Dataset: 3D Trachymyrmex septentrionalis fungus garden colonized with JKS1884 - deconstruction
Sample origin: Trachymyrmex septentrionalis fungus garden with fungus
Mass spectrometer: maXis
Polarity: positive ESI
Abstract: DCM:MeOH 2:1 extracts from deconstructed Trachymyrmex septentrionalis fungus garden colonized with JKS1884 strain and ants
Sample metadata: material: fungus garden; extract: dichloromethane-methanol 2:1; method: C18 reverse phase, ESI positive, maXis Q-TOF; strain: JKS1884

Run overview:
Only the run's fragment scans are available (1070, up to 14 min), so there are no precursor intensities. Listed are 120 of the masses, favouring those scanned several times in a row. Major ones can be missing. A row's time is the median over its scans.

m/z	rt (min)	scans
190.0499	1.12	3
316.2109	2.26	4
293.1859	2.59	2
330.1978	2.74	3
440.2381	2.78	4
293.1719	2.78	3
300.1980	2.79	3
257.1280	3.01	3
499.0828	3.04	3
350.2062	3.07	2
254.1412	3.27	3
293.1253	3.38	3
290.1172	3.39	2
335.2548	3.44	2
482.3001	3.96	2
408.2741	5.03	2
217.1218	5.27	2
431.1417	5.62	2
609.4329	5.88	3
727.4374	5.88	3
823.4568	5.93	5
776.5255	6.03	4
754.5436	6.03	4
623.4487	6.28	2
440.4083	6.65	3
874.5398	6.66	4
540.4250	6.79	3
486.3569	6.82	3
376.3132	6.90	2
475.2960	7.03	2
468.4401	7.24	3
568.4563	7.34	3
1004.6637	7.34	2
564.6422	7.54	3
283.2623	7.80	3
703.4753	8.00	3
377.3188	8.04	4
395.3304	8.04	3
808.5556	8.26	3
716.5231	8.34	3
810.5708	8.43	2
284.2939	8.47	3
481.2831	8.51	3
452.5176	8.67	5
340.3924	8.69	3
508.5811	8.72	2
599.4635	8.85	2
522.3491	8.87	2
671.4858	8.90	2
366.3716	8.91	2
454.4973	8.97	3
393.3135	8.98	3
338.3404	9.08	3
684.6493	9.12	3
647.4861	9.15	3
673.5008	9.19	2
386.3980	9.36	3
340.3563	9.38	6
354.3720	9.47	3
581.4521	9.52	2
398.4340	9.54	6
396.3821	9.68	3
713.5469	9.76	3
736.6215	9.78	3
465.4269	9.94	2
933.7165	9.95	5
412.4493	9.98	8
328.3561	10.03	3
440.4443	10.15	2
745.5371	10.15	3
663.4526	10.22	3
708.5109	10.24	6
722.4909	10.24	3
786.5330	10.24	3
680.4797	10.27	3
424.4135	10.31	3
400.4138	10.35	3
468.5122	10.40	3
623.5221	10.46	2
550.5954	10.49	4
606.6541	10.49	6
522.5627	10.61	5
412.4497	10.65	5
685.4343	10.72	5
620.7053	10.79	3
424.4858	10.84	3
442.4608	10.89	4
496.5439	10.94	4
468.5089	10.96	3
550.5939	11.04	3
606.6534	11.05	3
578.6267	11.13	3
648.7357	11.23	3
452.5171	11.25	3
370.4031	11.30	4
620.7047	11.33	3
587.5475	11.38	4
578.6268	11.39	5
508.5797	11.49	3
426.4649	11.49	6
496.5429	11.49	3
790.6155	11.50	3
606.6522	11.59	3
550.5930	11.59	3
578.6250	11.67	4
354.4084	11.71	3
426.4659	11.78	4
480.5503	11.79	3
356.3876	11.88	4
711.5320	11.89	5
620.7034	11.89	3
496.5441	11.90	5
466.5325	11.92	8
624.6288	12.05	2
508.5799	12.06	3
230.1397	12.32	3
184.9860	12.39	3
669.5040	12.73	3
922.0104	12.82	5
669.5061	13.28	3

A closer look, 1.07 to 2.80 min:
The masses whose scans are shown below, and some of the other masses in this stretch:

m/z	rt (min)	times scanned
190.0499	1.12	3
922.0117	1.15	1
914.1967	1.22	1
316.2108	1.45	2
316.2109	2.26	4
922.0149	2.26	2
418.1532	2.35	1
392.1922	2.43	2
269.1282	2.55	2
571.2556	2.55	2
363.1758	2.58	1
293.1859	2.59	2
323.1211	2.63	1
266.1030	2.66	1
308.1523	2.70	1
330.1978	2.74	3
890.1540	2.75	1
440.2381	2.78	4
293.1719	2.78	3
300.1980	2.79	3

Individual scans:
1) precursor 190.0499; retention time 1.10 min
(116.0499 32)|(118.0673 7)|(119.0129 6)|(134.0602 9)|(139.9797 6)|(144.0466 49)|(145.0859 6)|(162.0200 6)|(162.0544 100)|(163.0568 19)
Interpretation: Ion formula probably C10H8NO3+. The call may need more than this one scan. Estimated probability 0.64.
Ranked candidates for C10H7NO3 [M+H]+:
  Kynurenic acid, O=C(O)c1cc(=O)c2ccccc2[nH]1 (7%)
  8-hydroxy-2-quinolinecarboxylic acid, O=C(O)c1ccc2cccc(O)c2n1 (3%)
  other (90%)
Peak formulas, by exact mass:
  116.0499 C8H6N+ loss of C2H2O3
  134.0602 C8H8NO+ loss of C2O2
  162.0544 C9H8NO2+ loss of CO

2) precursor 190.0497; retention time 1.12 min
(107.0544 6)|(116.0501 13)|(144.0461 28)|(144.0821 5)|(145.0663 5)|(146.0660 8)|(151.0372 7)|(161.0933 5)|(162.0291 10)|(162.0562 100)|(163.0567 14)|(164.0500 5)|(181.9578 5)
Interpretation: Ion formula probably C10H8NO3+. The call may need more than this one scan.

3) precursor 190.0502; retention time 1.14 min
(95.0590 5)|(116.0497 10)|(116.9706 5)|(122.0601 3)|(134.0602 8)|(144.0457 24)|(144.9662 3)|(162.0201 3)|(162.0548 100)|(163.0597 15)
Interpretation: Likely Kynurenic acid, O=C(O)c1cc(=O)c2ccccc2[nH]1 (C10H7NO3, [M+H]+). Estimated probability 0.79. Class: Quinolines and derivatives.
Ranked candidates for C10H7NO3 [M+H]+:
  Kynurenic acid, O=C(O)c1cc(=O)c2ccccc2[nH]1 (79%)
  8-hydroxy-2-quinolinecarboxylic acid, O=C(O)c1ccc2cccc(O)c2n1 (5%)
  other (16%)
Peak formulas, by exact mass:
  116.0497 C8H6N+ loss of C2H2O3
  134.0602 C8H8NO+ loss of C2O2
  162.0548 C9H8NO2+ loss of CO

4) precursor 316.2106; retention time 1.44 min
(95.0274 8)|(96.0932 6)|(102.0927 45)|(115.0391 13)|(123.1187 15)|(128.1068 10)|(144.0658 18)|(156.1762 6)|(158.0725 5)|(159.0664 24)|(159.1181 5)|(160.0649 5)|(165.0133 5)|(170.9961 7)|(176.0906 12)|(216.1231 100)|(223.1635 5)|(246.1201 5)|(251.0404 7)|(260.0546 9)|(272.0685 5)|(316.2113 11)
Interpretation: Ion formula probably C16H30NO5+. Estimated probability 0.84.
Ranked candidates for C16H29NO5 [M+H]+:
  COC(=O)CCC(=O)OCCN1C(C)(C)CC(O)CC1(C)C (16%)
  C=C(CC(=O)OC)OOCCN1C(C)(C)CC(O)CC1(C)C (7%)
  other (77%)
Peak formulas, by exact mass:
  115.0391 C5H7O3+
  128.1068 C7H14NO+ loss of C9H16O4
  144.0658 C6H10NO3+ loss of C10H20O2
  216.1231 C10H18NO4+ loss of C6H12O
  316.2113 C16H30NO5+ precursor

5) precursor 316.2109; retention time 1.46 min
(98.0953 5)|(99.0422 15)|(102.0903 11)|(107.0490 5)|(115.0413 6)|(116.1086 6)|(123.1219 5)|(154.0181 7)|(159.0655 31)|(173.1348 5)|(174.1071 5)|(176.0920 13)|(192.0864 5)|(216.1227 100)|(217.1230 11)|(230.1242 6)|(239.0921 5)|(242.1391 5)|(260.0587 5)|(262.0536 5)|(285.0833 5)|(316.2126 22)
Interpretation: [M+H]+ of C16H29NO5; best candidate, uncertain: COC(=O)CCC(=O)OCCN1C(C)(C)CC(O)CC1(C)C. Estimated probability 0.67. Class: Fatty Acyls. A better scan would help confirm this.
Ranked candidates for C16H29NO5 [M+H]+:
  COC(=O)CCC(=O)OCCN1C(C)(C)CC(O)CC1(C)C (67%)
  C=C(CC(=O)OC)OOCCN1C(C)(C)CC(O)CC1(C)C (3%)
  other (30%)
Peak formulas, by exact mass:
  107.0490 C7H7O+
  159.0655 C7H11O4+ loss of C9H19NO
  176.0920 C7H14NO4+ loss of C9H16O
  192.0864 C7H14NO5+ loss of C9H16
  216.1227 C10H18NO4+ loss of C6H12O
  217.1230 C14H17O2+
  242.1391 C12H20NO4+ loss of C4H10O
  316.2126 C16H30NO5+ precursor

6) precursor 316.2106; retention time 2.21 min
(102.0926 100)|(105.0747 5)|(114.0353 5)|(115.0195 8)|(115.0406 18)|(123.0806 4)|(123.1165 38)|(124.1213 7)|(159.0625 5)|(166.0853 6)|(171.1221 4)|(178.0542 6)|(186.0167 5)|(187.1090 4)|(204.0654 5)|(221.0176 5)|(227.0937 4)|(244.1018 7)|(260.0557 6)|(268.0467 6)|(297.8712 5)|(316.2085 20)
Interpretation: Ion formula probably C16H30NO5+. A better scan would help confirm this.

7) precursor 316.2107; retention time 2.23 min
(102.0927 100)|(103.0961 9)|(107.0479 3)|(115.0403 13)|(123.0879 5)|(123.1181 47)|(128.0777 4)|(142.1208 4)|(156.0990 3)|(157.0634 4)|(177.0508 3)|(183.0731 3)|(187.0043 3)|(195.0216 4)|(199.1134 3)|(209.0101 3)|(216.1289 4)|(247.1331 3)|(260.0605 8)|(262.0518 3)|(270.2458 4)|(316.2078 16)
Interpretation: Ion formula C16H30NO5+; adduct and structure open. A better scan would help confirm this.

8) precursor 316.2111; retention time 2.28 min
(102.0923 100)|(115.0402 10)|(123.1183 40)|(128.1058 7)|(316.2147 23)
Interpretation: Ion formula C16H30NO5+; adduct and structure open. A better scan would help confirm this. Estimated probability 0.90.
Peak formulas, by exact mass:
  102.0923 C5H12NO+
  316.2147 C16H30NO5+ precursor

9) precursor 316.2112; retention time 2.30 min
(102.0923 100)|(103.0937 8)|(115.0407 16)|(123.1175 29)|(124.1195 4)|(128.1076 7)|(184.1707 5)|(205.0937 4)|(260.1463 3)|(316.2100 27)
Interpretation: Ion formula C16H30NO5+; adduct and structure open. A better scan would help confirm this. Estimated probability 0.90.
Peak formulas, by exact mass:
  102.0923 C5H12NO+
  115.0407 C8H5N+•
  123.1175 C9H15+ loss of C7H15NO5
  128.1076 C7H14NO+ loss of C9H16O4
  184.1707 C11H22NO+ loss of C5H8O4
  316.2100 C16H30NO5+ precursor

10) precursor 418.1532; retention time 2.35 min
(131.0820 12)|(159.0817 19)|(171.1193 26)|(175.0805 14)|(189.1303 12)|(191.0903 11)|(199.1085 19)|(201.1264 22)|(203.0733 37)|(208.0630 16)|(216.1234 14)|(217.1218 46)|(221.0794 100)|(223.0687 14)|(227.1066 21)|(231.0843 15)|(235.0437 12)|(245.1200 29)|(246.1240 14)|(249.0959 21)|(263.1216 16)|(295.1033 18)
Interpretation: Not annotated.

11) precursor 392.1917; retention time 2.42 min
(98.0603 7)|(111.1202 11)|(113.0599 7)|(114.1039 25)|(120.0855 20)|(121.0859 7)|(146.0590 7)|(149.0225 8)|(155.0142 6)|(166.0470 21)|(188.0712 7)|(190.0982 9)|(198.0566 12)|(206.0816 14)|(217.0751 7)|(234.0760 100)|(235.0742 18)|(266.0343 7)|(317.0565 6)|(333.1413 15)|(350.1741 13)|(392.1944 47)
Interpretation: Likely formula C18H25N5O5 ([M+H]+, ion C18H26N5O5+). Estimated probability 0.75. Class: Carboxylic acids and derivatives.
Ranked candidates for C18H25N5O5 [M+H]+:
  Estatin A, N=C(N)NCCCCNC(=O)C(Cc1ccccc1)NC(=O)C1OC1C(=O)O (43%)
  NCCCCN=C(N)NC(=O)C(Cc1ccccc1)NC(=O)C1OC1C(=O)O (17%)
  other (40%)
Peak formulas, by exact mass:
  98.0603 C5H8NO+
  113.0599 C6H9O2+
  149.0225 C8H5O3+
  188.0712 C11H10NO2+
  190.0982 C10H12N3O+
  206.0816 C11H12NO3+ loss of C7H14N4O2
  217.0751 C15H9N2+
  234.0760 C12H12NO4+ loss of C6H14N4O
  392.1944 C18H26N5O5+ precursor

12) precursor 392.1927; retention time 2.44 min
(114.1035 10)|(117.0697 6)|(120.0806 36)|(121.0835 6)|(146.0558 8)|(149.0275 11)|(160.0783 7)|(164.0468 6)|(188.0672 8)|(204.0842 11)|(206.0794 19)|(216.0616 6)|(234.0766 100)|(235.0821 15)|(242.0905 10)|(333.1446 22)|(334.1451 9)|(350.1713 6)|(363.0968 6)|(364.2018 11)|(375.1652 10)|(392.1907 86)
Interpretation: Likely formula C18H25N5O5 ([M+H]+, ion C18H26N5O5+). Estimated probability 0.83.
Ranked candidates for C18H25N5O5 [M+H]+:
  Estatin A, N=C(N)NCCCCNC(=O)C(Cc1ccccc1)NC(=O)C1OC1C(=O)O (44%)
  NCCCCN=C(N)NC(=O)C(Cc1ccccc1)NC(=O)C1OC1C(=O)O (12%)
  other (44%)
Peak formulas, by exact mass:
  117.0697 C9H9+
  120.0806 C8H10N+
  146.0558 C4H8N3O3+
  188.0672 C6H10N3O4+
  206.0794 C9H10N4O2+•
  216.0616 C7H10N3O5+ loss of C11H16N2
  234.0766 C12H12NO4+ loss of C6H14N4O
  333.1446 C17H21N2O5+ loss of CH5N3
  350.1713 C17H24N3O5+ loss of CH2N2
  375.1652 C18H23N4O5+ loss of NH3
  392.1907 C18H26N5O5+ precursor

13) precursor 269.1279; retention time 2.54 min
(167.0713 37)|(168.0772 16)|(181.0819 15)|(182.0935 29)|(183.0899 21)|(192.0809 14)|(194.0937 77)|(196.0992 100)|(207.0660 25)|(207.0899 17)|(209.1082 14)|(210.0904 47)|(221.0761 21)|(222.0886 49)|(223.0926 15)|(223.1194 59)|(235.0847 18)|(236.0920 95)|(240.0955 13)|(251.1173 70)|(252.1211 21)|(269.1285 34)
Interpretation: Ion formula C16H17N2O2+; adduct and structure open. A better scan would help confirm this.

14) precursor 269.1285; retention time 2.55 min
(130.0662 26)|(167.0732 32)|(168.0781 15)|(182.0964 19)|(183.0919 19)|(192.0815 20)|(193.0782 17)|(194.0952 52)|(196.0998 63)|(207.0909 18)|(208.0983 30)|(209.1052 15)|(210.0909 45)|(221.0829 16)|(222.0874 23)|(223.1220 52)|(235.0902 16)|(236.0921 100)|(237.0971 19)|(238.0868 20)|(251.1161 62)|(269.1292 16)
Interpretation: Ion formula C16H17N2O2+; adduct and structure open. A better scan would help confirm this.

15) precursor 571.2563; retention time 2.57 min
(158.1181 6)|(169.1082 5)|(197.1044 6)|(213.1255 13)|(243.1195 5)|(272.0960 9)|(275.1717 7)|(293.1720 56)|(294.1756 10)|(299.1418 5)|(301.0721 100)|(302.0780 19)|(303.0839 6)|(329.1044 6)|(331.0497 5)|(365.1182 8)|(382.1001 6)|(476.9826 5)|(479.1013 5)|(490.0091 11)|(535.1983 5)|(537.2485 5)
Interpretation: Fragments with one fitting formula: 169.1082 C7H13N4O+, 158.1181 C8H16NO2+.

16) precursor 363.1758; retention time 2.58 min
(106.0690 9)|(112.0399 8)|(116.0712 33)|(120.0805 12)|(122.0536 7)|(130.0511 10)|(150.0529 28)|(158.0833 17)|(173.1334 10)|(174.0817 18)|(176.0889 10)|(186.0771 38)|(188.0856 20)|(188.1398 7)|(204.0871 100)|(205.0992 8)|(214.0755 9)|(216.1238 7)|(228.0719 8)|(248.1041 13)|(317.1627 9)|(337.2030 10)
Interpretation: Ion formula probably C15H27N2O8+. A better scan would help confirm this. Estimated probability 0.81.
Peak formulas, by exact mass:
  112.0399 C5H6NO2+
  116.0712 C5H10NO2+
  120.0805 C8H10N+
  158.0833 C10H10N2+•
  173.1334 C13H17+
  186.0771 C8H12NO4+ loss of C7H15NO4
  204.0871 C8H14NO5+ loss of C7H13NO3
  216.1238 C10H18NO4+ loss of C5H9NO4
  228.0719 C6H14NO8+ loss of C9H13N
  248.1041 C14H16O4+•

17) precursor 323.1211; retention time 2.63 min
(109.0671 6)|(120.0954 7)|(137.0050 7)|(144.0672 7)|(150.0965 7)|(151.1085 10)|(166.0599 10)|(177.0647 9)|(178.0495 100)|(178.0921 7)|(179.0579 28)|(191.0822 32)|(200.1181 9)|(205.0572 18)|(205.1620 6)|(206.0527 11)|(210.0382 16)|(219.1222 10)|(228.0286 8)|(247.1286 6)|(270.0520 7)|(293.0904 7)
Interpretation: Ion formula probably C15H19N2O6+. A better scan would help confirm this. Estimated probability 0.66.
Peak formulas, by exact mass:
  178.0495 C9H8NO3+ loss of C6H11NO3
  179.0579 C9H9NO3+•
  191.0822 C10H11N2O2+ loss of C5H8O4

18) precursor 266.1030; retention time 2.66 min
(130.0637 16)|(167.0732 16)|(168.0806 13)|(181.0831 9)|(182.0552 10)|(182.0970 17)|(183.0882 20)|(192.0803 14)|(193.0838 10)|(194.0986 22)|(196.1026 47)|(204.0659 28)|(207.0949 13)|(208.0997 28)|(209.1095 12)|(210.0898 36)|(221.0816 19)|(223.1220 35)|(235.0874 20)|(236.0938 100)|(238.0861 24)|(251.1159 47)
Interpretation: Ion formula probably C13H16NO5+. A better scan would help confirm this. Much of the strong signal is not assigned to this ion.

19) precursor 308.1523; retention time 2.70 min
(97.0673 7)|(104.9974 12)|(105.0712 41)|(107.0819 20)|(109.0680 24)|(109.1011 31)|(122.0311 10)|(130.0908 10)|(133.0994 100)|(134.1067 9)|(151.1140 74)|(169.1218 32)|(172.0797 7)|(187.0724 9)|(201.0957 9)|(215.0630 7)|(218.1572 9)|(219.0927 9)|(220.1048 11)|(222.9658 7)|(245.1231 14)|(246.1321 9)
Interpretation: Fragments with one fitting formula: 109.1011 C8H13+.

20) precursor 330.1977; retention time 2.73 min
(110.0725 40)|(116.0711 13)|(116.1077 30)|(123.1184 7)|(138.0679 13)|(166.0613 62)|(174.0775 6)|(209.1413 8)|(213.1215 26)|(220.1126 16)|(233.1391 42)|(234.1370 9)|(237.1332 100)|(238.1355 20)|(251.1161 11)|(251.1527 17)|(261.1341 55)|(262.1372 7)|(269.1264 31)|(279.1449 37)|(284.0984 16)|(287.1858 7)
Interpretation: Fragments with one fitting formula: 116.1077 C6H14NO+, 116.0711 C5H10NO2+.

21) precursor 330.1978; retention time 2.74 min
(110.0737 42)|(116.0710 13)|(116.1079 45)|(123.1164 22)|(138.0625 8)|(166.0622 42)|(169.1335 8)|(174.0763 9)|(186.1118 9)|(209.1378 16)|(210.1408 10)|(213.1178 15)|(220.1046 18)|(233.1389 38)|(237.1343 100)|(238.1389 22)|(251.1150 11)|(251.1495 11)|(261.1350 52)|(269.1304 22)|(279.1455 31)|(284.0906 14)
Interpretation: Fragments with one fitting formula: 123.1164 C9H15+, 116.0710 C5H10NO2+.

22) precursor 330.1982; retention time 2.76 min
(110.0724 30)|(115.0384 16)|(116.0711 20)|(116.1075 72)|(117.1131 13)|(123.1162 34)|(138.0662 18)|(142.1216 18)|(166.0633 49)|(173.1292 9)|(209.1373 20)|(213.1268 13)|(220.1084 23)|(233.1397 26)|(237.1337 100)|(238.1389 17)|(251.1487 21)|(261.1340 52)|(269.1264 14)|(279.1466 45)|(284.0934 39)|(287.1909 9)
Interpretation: Fragments with one fitting formula: 123.1162 C9H15+, 116.1075 C6H14NO+, 116.0711 C5H10NO2+, 115.0384 C5H7O3+.

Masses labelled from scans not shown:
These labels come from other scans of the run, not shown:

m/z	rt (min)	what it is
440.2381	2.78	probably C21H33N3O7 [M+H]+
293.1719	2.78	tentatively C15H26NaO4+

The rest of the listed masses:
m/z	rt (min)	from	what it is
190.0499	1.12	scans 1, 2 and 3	likely Kynurenic acid, C10H7NO3 [M+H]+
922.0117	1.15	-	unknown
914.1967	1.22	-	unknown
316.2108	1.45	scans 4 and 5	tentatively COC(=O)CCC(=O)OCCN1C(C)(C)CC(O)CC1(C)C, C16H29NO5 [M+H]+, usually a lab contaminant
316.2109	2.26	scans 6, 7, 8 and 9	tentatively C16H30NO5+
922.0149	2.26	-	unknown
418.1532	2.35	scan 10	unknown
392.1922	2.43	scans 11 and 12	probably C18H25N5O5 [M+H]+
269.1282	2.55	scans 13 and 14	probably C16H17N2O2+
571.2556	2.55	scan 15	unknown
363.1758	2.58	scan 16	tentatively C15H27N2O8+
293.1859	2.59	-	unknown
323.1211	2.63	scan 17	tentatively C15H19N2O6+
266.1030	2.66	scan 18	tentatively C13H16NO5+ (the spectrum may be mixed)
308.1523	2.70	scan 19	unknown
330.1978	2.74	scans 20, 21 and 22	unknown
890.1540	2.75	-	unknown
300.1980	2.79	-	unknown